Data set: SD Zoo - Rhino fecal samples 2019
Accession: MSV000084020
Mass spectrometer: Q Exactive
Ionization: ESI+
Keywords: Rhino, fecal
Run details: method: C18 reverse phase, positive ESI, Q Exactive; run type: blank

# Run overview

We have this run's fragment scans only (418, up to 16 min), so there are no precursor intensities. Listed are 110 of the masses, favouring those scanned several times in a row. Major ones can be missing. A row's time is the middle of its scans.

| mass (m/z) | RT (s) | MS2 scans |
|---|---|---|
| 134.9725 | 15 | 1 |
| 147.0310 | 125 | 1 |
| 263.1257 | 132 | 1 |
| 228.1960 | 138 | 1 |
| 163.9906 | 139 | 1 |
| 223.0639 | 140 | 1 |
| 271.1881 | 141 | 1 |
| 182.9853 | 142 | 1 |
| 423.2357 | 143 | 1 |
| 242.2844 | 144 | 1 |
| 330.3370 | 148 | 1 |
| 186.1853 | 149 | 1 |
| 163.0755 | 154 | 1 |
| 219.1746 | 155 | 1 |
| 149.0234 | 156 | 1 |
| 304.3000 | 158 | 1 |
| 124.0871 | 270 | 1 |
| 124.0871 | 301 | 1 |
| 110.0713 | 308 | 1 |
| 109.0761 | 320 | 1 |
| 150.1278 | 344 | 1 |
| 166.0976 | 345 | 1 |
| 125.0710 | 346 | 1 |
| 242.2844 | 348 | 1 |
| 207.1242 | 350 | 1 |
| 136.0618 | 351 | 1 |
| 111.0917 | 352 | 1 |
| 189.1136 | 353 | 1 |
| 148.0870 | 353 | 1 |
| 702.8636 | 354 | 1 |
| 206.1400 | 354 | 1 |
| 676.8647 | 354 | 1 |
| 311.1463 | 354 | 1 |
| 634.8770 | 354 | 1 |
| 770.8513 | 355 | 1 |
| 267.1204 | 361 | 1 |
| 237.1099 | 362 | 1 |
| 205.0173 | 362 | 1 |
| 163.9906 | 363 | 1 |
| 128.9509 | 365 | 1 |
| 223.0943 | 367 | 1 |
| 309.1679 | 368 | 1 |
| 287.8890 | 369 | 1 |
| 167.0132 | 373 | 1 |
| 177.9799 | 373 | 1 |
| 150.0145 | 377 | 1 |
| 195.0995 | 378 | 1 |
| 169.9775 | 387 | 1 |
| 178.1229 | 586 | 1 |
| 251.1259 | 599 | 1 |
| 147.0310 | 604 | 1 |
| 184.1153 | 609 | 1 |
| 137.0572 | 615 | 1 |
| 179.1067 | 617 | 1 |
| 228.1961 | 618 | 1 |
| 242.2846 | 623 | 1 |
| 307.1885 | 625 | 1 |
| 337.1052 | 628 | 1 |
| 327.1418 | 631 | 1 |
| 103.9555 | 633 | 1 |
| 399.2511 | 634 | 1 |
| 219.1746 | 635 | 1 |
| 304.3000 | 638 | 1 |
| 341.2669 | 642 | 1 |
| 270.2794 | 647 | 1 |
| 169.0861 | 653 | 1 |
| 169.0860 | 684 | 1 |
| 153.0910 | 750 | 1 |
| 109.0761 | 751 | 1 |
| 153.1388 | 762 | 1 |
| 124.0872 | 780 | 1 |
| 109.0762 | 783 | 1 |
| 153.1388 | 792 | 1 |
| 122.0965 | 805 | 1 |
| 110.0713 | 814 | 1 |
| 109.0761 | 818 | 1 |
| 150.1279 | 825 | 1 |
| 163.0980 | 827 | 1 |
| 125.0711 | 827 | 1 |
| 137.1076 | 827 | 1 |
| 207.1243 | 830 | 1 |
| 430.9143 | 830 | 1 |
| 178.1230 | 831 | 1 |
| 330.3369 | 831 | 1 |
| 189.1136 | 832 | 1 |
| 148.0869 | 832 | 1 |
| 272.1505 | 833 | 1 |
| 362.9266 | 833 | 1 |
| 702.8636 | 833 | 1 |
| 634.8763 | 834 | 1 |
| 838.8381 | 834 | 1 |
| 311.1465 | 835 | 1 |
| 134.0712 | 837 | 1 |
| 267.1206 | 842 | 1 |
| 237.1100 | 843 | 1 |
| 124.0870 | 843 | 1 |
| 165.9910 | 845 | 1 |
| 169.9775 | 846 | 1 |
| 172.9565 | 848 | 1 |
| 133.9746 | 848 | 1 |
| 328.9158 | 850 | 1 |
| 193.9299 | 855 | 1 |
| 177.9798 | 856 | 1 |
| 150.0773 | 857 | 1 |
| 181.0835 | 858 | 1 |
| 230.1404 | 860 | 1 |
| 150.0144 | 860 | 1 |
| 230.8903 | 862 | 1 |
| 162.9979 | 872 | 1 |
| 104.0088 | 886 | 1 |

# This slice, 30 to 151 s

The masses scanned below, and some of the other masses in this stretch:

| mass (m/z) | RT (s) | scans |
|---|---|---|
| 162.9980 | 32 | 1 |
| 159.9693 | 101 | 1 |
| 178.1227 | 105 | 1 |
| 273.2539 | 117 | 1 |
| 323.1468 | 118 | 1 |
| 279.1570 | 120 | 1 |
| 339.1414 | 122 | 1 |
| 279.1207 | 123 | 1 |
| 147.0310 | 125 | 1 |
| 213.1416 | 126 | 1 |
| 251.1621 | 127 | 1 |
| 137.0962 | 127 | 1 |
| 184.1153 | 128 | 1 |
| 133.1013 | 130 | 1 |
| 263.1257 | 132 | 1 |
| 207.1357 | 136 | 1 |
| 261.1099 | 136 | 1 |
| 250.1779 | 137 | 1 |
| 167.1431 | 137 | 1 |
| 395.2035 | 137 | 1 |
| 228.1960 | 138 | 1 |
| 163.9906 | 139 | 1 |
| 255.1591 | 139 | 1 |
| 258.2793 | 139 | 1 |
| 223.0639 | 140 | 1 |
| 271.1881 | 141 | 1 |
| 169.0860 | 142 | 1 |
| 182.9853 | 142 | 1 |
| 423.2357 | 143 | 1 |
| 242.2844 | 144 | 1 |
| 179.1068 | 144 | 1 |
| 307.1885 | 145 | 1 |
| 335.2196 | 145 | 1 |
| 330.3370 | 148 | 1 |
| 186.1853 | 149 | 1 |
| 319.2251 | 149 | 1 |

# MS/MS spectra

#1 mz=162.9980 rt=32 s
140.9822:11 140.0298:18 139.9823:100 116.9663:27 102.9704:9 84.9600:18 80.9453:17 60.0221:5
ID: Likely inorganic or metal-containing ion. Confidence 0.80.

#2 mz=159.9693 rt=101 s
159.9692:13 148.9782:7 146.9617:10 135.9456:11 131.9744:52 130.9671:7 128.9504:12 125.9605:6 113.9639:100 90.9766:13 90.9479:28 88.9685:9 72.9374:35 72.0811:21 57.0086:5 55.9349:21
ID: Likely inorganic or metal-containing ion. Confidence 0.80.

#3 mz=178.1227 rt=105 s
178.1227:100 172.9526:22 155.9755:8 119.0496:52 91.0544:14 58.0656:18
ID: The ion is C11H16NO+. Confidence 1.00.
Chance of each structure for C11H16NO [M]+: 0.24 (2-formylphenyl)methyl-trimethylazanium, C[N+](C)(C)Cc1ccccc1C=O; 0.14 trimethyl(phenacyl)azanium, C[N+](C)(C)CC(=O)c1ccccc1; 0.11 (3-formylphenyl)methyl-trimethylazanium, C[N+](C)(C)Cc1cccc(C=O)c1; 0.05 (4-formylphenyl)methyl-trimethylazanium, C[N+](C)(C)Cc1ccc(C=O)cc1; 0.46 not listed
Peak assignments: 178.1227 = C11H16NO+ (precursor); 119.0496 = C8H7O+; 91.0544 = C7H7+; 58.0656 = C3H8N+

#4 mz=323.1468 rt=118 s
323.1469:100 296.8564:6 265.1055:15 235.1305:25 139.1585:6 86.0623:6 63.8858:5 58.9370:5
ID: Best ion formula, uncertain: C15H24NaO6+. Confidence 0.73.
Peak assignments: 323.1469 = C15H24NaO6+ (precursor); 265.1055 = C12H18NaO5+; 235.1305 = C12H20NaO3+

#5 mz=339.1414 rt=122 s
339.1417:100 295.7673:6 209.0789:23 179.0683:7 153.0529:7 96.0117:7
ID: The ion is C15H24NaO7+. Confidence 0.95.
Peak assignments: 339.1417 = C15H24NaO7+ (precursor); 209.0789 = C9H14NaO4+; 179.0683 = C8H12NaO3+; 153.0529 = C6H10NaO3+

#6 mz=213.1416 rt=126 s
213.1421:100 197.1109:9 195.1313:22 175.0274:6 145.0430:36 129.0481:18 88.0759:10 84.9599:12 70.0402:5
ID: Losses from the precursor: H2O to 195.1313. No confident formula. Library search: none.

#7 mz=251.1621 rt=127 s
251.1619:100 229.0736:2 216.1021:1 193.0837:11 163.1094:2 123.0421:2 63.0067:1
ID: The ion is C13H24NaO3+. Confidence 0.90.
Peak assignments: 251.1619 = C13H24NaO3+ (precursor); 193.0837 = C9H14NaO3+; 163.1094 = C9H16NaO+; 123.0421 = C5H8NaO2+

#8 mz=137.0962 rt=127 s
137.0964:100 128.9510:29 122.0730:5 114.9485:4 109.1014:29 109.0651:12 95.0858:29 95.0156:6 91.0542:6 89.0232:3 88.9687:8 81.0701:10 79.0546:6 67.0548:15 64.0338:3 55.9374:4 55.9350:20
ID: The ion is C9H13O+. Confidence 1.00.
Peak assignments: 137.0964 = C9H13O+ (precursor); 122.0730 = C8H10O+•; 109.1014 = C8H13+; 109.0651 = C7H9O+; 95.0858 = C7H11+; 91.0542 = C7H7+; 81.0701 = C6H9+; 79.0546 = C6H7+; 67.0548 = C5H7+

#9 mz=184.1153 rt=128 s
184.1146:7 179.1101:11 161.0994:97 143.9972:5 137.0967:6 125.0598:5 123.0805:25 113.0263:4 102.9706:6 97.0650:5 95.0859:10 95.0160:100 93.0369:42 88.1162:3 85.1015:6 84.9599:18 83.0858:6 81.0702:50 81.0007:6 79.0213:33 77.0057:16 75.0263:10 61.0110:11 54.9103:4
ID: Small ions: 95.0859 C7H11+, 85.1015 C6H13+, 83.0858 C6H11+, 81.0702 C6H9+. No confident formula. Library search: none.

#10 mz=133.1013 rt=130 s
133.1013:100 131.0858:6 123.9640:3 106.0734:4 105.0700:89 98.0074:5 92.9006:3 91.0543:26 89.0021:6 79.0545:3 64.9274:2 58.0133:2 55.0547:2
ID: The ion is C10H13+. Confidence 1.00.
Peak assignments: 133.1013 = C10H13+ (precursor); 105.0700 = C8H9+; 91.0543 = C7H7+

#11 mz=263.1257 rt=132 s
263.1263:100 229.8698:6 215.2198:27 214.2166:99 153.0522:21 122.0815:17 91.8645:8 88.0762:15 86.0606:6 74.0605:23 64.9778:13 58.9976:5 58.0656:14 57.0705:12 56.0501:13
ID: Small ions: 122.0815 C4H12NO3+, 88.0762 C4H10NO+, 86.0606 C4H8NO+, 74.0605 C3H8NO+, 58.0656 C3H8N+, 57.0705 C4H9+, 56.0501 C3H6N+. No confident formula. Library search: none.

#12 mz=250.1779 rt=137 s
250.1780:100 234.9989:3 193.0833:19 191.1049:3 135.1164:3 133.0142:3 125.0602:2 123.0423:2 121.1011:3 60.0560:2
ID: The ion is C13H25NNaO2+. Another ion of the same compound would help confirm this.

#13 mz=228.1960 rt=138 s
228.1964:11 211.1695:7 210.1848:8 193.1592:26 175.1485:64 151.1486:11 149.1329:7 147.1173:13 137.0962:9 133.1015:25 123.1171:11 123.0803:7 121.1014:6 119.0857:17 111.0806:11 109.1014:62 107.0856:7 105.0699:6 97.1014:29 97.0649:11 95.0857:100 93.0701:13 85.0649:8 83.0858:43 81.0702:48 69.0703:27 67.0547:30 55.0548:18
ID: The ion is C13H26NO2+. Confidence 1.00.
Peak assignments: 228.1964 = C13H26NO2+ (precursor); 211.1695 = C13H23O2+; 210.1848 = C13H24NO+; 193.1592 = C13H21O+; 175.1485 = C13H19+; 151.1486 = C11H19+; 149.1329 = C11H17+; 147.1173 = C11H15+; 133.1015 = C10H13+; 123.1171 = C9H15+; 123.0803 = C8H11O+; 121.1014 = C9H13+; 119.0857 = C9H11+; 111.0806 = C7H11O+; 109.1014 = C8H13+; 107.0856 = C8H11+; 105.0699 = C8H9+; 97.1014 = C7H13+; 97.0649 = C6H9O+; 95.0857 = C7H11+; 93.0701 = C7H9+; 85.0649 = C5H9O+; 83.0858 = C6H11+; 81.0702 = C6H9+; 69.0703 = C5H9+; 67.0547 = C5H7+; 55.0548 = C4H7+

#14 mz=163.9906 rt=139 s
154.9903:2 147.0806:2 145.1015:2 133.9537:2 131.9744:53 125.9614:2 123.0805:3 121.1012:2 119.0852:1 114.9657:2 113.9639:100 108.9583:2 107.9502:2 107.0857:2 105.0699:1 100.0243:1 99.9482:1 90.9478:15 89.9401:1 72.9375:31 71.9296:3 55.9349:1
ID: Likely inorganic or metal-containing ion. Confidence 0.80.

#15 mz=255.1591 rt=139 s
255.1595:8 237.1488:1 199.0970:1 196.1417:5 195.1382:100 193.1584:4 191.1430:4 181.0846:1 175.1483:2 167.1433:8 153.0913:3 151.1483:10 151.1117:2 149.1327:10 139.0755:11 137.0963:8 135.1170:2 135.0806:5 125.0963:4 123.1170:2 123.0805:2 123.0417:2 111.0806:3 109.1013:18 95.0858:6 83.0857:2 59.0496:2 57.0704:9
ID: The ion is C14H23O4+. Confidence 0.99.
Peak assignments: 255.1595 = C14H23O4+ (precursor); 195.1382 = C12H19O2+; 191.1430 = C13H19O+; 167.1433 = C11H19O+; 151.1483 = C11H19+; 149.1327 = C11H17+; 139.0755 = C8H11O2+; 137.0963 = C9H13O+; 135.0806 = C9H11O+; 109.1013 = C8H13+; 95.0858 = C7H11+; 57.0704 = C4H9+

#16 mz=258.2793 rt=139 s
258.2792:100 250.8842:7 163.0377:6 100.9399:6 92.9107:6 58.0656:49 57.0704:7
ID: The ion is C16H36NO+. Confidence 0.97.
Peak assignments: 258.2792 = C16H36NO+ (precursor); 58.0656 = C3H8N+; 57.0704 = C4H9+

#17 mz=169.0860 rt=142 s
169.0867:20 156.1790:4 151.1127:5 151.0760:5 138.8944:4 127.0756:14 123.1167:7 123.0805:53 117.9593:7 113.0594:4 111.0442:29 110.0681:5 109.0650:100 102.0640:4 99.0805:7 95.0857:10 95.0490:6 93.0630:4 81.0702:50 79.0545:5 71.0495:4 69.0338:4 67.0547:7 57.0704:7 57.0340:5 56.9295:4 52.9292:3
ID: Ion C9H13O3+, likely [M+H]+ of C9H12O3; structure open. Confidence 0.81.
Chance of each structure for C9H12O3 [M+H]+: 0.27 3-methyl-2-(3-oxobutyl)-2H-furan-5-one, CC(=O)CCC1OC(=O)C=C1C; 0.14 3,5-dimethyl-5-(2-oxopropyl)furan-2-one, CC(=O)CC1(C)C=C(C)C(=O)O1; 0.05 CC(=O)CCC1=C(C)COC1=O (in silico); 0.54 not listed
Peak assignments: 169.0867 = C9H13O3+ (precursor); 151.0760 = C9H11O2+; 127.0756 = C7H11O2+; 123.0805 = C8H11O+; 113.0594 = C6H9O2+; 111.0442 = C6H7O2+; 109.0650 = C7H9O+; 99.0805 = C6H11O+; 95.0857 = C7H11+; 95.0490 = C6H7O+; 81.0702 = C6H9+; 79.0545 = C6H7+; 71.0495 = C4H7O+; 69.0338 = C4H5O+; 67.0547 = C5H7+; 57.0704 = C4H9+; 57.0340 = C3H5O+

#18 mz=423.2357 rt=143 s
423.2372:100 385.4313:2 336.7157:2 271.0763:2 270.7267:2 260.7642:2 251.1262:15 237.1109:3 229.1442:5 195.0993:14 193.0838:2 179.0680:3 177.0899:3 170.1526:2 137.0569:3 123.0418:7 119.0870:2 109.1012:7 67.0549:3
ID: Best ion formula, uncertain: C21H36NaO7+. Confidence 0.85.
Peak assignments: 423.2372 = C21H36NaO7+ (precursor); 251.1262 = C12H20NaO4+; 237.1109 = C11H18NaO4+; 229.1442 = C12H21O4+; 195.0993 = C9H16NaO3+; 193.0838 = C9H14NaO3+; 179.0680 = C8H12NaO3+; 177.0899 = C9H14NaO2+; 137.0569 = C6H10NaO2+; 123.0418 = C5H8NaO2+; 109.1012 = C8H13+; 67.0549 = C5H7+

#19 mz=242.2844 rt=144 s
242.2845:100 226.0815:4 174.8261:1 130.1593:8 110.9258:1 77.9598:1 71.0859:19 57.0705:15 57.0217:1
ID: The ion is C16H36N+. Confidence 1.00.
Peak assignments: 242.2845 = C16H36N+ (precursor); 130.1593 = C8H20N+; 71.0859 = C5H11+; 57.0705 = C4H9+

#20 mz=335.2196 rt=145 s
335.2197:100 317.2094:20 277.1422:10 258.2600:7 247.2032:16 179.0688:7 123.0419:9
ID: Best ion formula, uncertain: C18H32NaO4+. Confidence 0.86.
Peak assignments: 335.2197 = C18H32NaO4+ (precursor); 317.2094 = C18H30NaO3+; 277.1422 = C14H22NaO4+; 247.2032 = C15H28NaO+; 179.0688 = C8H12NaO3+; 123.0419 = C5H8NaO2+

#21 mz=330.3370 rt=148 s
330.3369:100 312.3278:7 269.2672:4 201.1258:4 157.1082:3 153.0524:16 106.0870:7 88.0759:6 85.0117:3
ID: The ion is C20H44NO2+.

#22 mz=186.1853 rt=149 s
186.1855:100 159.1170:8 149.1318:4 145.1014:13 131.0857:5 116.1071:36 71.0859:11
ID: Ion C11H24NO+, likely [M+H]+ of C11H23NO; structure open. This scan alone may not settle the call. Confidence 0.87.
Peak assignments: 186.1855 = C11H24NO+ (precursor); 116.1071 = C6H14NO+; 71.0859 = C5H11+

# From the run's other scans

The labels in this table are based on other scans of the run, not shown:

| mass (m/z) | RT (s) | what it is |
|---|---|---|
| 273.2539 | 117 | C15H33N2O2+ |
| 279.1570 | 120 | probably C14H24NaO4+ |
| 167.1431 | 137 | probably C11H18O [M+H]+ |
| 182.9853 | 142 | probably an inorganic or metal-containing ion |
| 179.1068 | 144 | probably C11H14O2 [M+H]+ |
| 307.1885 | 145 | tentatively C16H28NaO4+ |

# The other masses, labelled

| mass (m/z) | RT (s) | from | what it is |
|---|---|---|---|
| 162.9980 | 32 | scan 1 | probably an inorganic or metal-containing ion |
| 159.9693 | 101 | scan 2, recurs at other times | probably an inorganic or metal-containing ion (perhaps background, or a peak's tail) |
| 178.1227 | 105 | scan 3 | C11H16NO+ |
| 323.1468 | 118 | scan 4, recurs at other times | tentatively C15H24NaO6+ (perhaps background, or a peak's tail) |
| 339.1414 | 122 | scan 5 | C15H24NaO7+ |
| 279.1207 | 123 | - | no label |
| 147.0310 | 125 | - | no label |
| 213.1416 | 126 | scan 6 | no label |
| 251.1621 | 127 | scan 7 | C13H24NaO3+ |
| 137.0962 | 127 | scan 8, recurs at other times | C9H13O+ (perhaps background, or a peak's tail) |
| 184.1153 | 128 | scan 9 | no label |
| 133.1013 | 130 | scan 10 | C10H13+ |
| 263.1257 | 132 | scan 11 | no label |
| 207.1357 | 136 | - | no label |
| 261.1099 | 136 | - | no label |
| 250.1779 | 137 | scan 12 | probably C13H25NNaO2+ |
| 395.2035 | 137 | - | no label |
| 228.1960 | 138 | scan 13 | C13H26NO2+ |
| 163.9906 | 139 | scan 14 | probably an inorganic or metal-containing ion |
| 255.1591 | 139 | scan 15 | C14H23O4+ |
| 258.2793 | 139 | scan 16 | C16H36NO+ |
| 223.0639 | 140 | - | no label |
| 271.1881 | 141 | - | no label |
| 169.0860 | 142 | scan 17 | probably C9H12O3 [M+H]+ |
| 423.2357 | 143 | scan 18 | tentatively C21H36NaO7+ |
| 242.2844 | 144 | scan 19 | C16H36N+ |
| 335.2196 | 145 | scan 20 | tentatively C18H32NaO4+ |
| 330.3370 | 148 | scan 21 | probably C20H44NO2+ |
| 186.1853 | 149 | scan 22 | probably C11H23NO [M+H]+ |
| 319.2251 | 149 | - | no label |